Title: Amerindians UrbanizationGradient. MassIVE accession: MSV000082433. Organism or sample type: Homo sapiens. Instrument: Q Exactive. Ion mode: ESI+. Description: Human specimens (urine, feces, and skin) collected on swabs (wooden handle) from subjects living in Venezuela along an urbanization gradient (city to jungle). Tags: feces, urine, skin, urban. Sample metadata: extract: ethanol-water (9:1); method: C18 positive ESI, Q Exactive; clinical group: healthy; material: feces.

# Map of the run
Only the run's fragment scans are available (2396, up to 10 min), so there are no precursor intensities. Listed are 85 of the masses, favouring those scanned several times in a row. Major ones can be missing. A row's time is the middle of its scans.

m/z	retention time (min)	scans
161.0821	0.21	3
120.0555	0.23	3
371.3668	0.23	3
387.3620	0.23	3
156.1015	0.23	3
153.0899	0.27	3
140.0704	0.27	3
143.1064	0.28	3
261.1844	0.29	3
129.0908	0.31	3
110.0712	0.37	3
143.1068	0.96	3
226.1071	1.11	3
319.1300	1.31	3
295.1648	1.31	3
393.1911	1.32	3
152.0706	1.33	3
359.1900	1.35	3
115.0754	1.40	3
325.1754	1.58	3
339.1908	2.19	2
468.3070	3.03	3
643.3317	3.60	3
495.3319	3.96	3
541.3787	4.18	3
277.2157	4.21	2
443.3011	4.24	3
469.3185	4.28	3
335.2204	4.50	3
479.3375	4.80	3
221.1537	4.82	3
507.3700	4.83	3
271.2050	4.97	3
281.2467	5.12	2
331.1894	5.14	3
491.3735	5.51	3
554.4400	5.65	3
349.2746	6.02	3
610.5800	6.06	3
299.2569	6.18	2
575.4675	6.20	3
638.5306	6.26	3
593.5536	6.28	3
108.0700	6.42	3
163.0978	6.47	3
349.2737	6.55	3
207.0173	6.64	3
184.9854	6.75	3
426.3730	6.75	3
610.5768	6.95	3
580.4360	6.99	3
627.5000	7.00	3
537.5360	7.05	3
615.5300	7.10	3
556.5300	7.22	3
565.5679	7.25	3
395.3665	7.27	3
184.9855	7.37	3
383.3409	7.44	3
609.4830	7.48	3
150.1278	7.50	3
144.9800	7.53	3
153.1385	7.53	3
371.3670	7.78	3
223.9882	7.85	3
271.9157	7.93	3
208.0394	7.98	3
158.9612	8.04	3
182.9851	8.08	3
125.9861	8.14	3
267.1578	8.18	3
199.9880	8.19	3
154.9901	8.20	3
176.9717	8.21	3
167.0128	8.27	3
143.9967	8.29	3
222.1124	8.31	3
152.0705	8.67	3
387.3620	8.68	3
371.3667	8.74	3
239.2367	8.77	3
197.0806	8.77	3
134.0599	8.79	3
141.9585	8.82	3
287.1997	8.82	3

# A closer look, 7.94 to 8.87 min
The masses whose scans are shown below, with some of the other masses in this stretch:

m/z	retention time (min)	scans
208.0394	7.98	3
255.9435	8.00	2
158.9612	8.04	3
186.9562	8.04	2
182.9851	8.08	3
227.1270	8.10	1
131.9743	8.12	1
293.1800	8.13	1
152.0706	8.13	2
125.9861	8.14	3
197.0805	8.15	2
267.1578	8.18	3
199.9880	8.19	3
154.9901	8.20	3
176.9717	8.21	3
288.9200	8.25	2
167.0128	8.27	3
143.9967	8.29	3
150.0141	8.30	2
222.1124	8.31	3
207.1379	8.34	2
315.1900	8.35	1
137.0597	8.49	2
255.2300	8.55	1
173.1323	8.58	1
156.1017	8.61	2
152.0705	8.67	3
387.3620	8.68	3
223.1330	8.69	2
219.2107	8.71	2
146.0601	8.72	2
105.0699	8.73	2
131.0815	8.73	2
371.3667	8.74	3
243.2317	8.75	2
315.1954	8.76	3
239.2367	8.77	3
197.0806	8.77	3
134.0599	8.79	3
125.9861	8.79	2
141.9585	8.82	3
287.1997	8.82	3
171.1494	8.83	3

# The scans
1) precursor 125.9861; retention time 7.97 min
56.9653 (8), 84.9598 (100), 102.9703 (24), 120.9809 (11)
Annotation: Reads as calcium adduct ion (CaC3H4NO2+).

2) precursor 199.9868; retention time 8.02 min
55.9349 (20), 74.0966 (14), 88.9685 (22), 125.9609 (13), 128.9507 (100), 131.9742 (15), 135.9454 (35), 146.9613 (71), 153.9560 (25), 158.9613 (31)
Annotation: Likely inorganic or metal-containing ion.

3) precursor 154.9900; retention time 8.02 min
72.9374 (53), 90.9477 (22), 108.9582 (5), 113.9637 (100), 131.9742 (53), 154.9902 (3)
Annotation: Likely inorganic or metal-containing ion.

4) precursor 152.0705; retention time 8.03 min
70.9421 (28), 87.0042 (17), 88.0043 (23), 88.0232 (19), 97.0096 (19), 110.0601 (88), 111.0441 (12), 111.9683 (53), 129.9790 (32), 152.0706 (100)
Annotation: Likely formula C8H9NO2 ([M+H]+, ion C8H10NO2+). Some main peaks are unassigned, so the spectrum may be mixed.

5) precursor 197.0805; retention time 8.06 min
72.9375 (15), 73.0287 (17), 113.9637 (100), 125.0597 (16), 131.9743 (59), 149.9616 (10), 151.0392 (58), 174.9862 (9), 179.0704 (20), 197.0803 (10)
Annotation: Ion formula probably C10H13O4+. Some main peaks are unassigned, so the spectrum may be mixed.

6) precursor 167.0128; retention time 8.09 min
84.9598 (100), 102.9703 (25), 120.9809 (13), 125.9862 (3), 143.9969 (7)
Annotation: Likely inorganic or metal-containing ion.

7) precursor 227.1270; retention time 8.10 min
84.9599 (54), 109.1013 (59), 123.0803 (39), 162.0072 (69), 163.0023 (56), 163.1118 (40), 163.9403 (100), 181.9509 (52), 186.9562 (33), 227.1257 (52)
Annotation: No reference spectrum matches. No formula scored well. Mass differences fit CH2O2 + H2O to 163.1118. Low-mass fragments fit 109.1013 C8H13+.

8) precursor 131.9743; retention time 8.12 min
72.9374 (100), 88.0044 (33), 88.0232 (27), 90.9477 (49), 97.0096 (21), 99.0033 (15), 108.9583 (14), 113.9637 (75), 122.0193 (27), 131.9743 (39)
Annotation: Reads as iron adduct ion (FeC2H6NO2+).

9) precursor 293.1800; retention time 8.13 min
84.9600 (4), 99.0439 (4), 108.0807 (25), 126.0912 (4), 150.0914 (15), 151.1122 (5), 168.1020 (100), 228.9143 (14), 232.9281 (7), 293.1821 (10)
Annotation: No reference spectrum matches. Formula candidates: C11H25N4O5+, score 0.35. Low-mass fragments fit 108.0807 C7H10N+.

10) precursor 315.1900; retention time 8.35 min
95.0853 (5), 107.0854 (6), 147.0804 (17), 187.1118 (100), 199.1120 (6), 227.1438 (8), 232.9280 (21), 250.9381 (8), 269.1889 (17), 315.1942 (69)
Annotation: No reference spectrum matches. No formula scored well. Low-mass fragments fit 107.0854 C8H11+, 95.0853 C7H11+.

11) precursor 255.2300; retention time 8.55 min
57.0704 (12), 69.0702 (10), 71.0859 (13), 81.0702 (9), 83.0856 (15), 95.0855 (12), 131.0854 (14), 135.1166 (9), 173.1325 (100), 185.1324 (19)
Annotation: Ion formula C16H31O2+; adduct and structure open. Some main peaks are unassigned, so the spectrum may be mixed.

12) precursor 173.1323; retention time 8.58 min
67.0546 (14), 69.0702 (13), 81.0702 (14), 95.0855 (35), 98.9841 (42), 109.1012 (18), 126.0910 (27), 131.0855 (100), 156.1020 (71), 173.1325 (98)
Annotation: Ion formula C13H17+; adduct and structure open.
Peak assignments: 173.1325 = C13H17+ (precursor); 131.0855 = C10H11+; 109.1012 = C8H13+; 95.0855 = C7H11+; 81.0702 = C6H9+; 69.0702 = C5H9+; 67.0546 = C5H7+

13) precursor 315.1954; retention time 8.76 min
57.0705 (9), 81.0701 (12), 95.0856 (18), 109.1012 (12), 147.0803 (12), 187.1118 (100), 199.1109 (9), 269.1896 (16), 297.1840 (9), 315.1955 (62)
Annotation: Formula C20H26O3, ion [M+H]+. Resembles 1,4a-dimethyl-9-oxo-7-propan-2-yl-3,4,10,10a-tetrahydro-2H-phenanthrene-1-carboxylic acid (c1cc(C(C)C)cc2c1C1(C)CCCC(C)(C(=O)O)C1CC2=O) but not peak for peak; possibly an isomer. Class: Lipids and lipid-like molecules / Prenol lipids.
Peak assignments: 315.1955 = C20H27O3+ (precursor); 269.1896 = C19H25O+; 199.1109 = C14H15O+; 187.1118 = C13H15O+; 147.0803 = C10H11O+

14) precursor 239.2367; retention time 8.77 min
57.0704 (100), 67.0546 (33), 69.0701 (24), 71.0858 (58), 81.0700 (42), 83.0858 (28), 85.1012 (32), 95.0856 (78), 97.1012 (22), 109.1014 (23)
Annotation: Ion formula C16H31O+; adduct and structure open. Likely class: Fatty Acyls.
Peak assignments: 109.1014 = C8H13+; 97.1012 = C7H13+; 95.0856 = C7H11+; 85.1012 = C6H13+; 83.0858 = C6H11+; 81.0700 = C6H9+; 71.0858 = C5H11+; 69.0701 = C5H9+; 67.0546 = C5H7+; 57.0704 = C4H9+

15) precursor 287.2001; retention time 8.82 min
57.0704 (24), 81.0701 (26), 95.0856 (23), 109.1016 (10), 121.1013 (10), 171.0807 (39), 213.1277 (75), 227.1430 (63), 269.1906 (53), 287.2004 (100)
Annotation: Ion formula C19H27O2+; adduct and structure open.
Peak assignments: 287.2004 = C19H27O2+ (precursor); 269.1906 = C19H25O+; 227.1430 = C16H19O+; 213.1277 = C15H17O+; 171.0807 = C12H11O+; 109.1016 = C8H13+; 95.0856 = C7H11+; 81.0701 = C6H9+; 57.0704 = C4H9+

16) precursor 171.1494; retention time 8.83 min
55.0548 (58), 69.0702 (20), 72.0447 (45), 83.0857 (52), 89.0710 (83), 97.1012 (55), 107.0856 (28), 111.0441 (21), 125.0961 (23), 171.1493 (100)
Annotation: Ion formula C9H19N2O+; adduct and structure open.
Peak assignments: 171.1493 = C9H19N2O+ (precursor); 125.0961 = C8H13O+; 107.0856 = C8H11+; 97.1012 = C7H13+; 89.0710 = C3H9N2O+; 83.0857 = C6H11+; 72.0447 = C3H6NO+; 69.0702 = C5H9+; 55.0548 = C4H7+

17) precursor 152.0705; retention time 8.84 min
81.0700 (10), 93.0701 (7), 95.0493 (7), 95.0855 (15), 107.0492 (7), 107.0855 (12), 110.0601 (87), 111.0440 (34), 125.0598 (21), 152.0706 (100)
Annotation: Ion formula C8H10NO2+; adduct and structure open.
Peak assignments: 152.0706 = C8H10NO2+ (precursor); 125.0598 = C7H9O2+; 111.0440 = C6H7O2+; 110.0601 = C6H8NO+; 107.0492 = C7H7O+; 95.0493 = C6H7O+; 93.0701 = C7H9+; 81.0700 = C6H9+

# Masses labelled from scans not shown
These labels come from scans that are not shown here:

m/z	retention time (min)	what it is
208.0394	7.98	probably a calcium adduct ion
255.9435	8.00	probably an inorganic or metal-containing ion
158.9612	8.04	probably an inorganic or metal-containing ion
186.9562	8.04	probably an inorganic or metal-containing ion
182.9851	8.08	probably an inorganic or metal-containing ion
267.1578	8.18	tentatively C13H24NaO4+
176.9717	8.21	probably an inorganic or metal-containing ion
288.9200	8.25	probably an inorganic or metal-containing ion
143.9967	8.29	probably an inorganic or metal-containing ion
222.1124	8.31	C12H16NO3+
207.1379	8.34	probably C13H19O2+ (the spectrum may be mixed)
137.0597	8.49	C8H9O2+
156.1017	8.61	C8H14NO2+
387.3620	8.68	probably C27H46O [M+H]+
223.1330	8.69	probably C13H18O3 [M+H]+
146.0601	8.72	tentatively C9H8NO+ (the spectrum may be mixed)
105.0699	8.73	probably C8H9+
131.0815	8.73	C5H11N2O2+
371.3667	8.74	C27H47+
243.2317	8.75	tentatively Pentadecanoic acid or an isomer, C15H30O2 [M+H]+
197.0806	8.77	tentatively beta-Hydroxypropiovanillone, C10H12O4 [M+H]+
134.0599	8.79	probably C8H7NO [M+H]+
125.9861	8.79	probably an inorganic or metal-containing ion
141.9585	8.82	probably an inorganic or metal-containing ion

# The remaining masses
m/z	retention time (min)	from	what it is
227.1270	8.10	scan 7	not assigned
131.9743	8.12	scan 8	probably an iron adduct ion
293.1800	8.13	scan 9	not assigned
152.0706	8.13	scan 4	probably C8H9NO2 [M+H]+ (the spectrum may be mixed)
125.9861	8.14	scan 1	probably a calcium adduct ion
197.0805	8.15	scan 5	tentatively C10H13O4+ (the spectrum may be mixed)
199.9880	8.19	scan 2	probably an inorganic or metal-containing ion
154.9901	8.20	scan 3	probably an inorganic or metal-containing ion
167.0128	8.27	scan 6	probably an inorganic or metal-containing ion
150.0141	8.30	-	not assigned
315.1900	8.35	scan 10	not assigned
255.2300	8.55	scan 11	probably C16H31O2+ (the spectrum may be mixed)
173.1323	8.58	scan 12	C13H17+
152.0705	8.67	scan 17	C8H10NO2+
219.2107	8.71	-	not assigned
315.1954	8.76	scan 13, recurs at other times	tentatively 1,4a-dimethyl-9-oxo-7-propan-2-yl-3,4,10,10a-tetrahydro-2H-phenanthrene-1-carboxylic acid or an isomer, C20H26O3 [M+H]+ (perhaps background, or a peak's tail)
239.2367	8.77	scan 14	C16H31O+
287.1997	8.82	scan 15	C19H27O2+
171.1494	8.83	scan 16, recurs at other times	C9H19N2O+ (perhaps background, or a peak's tail)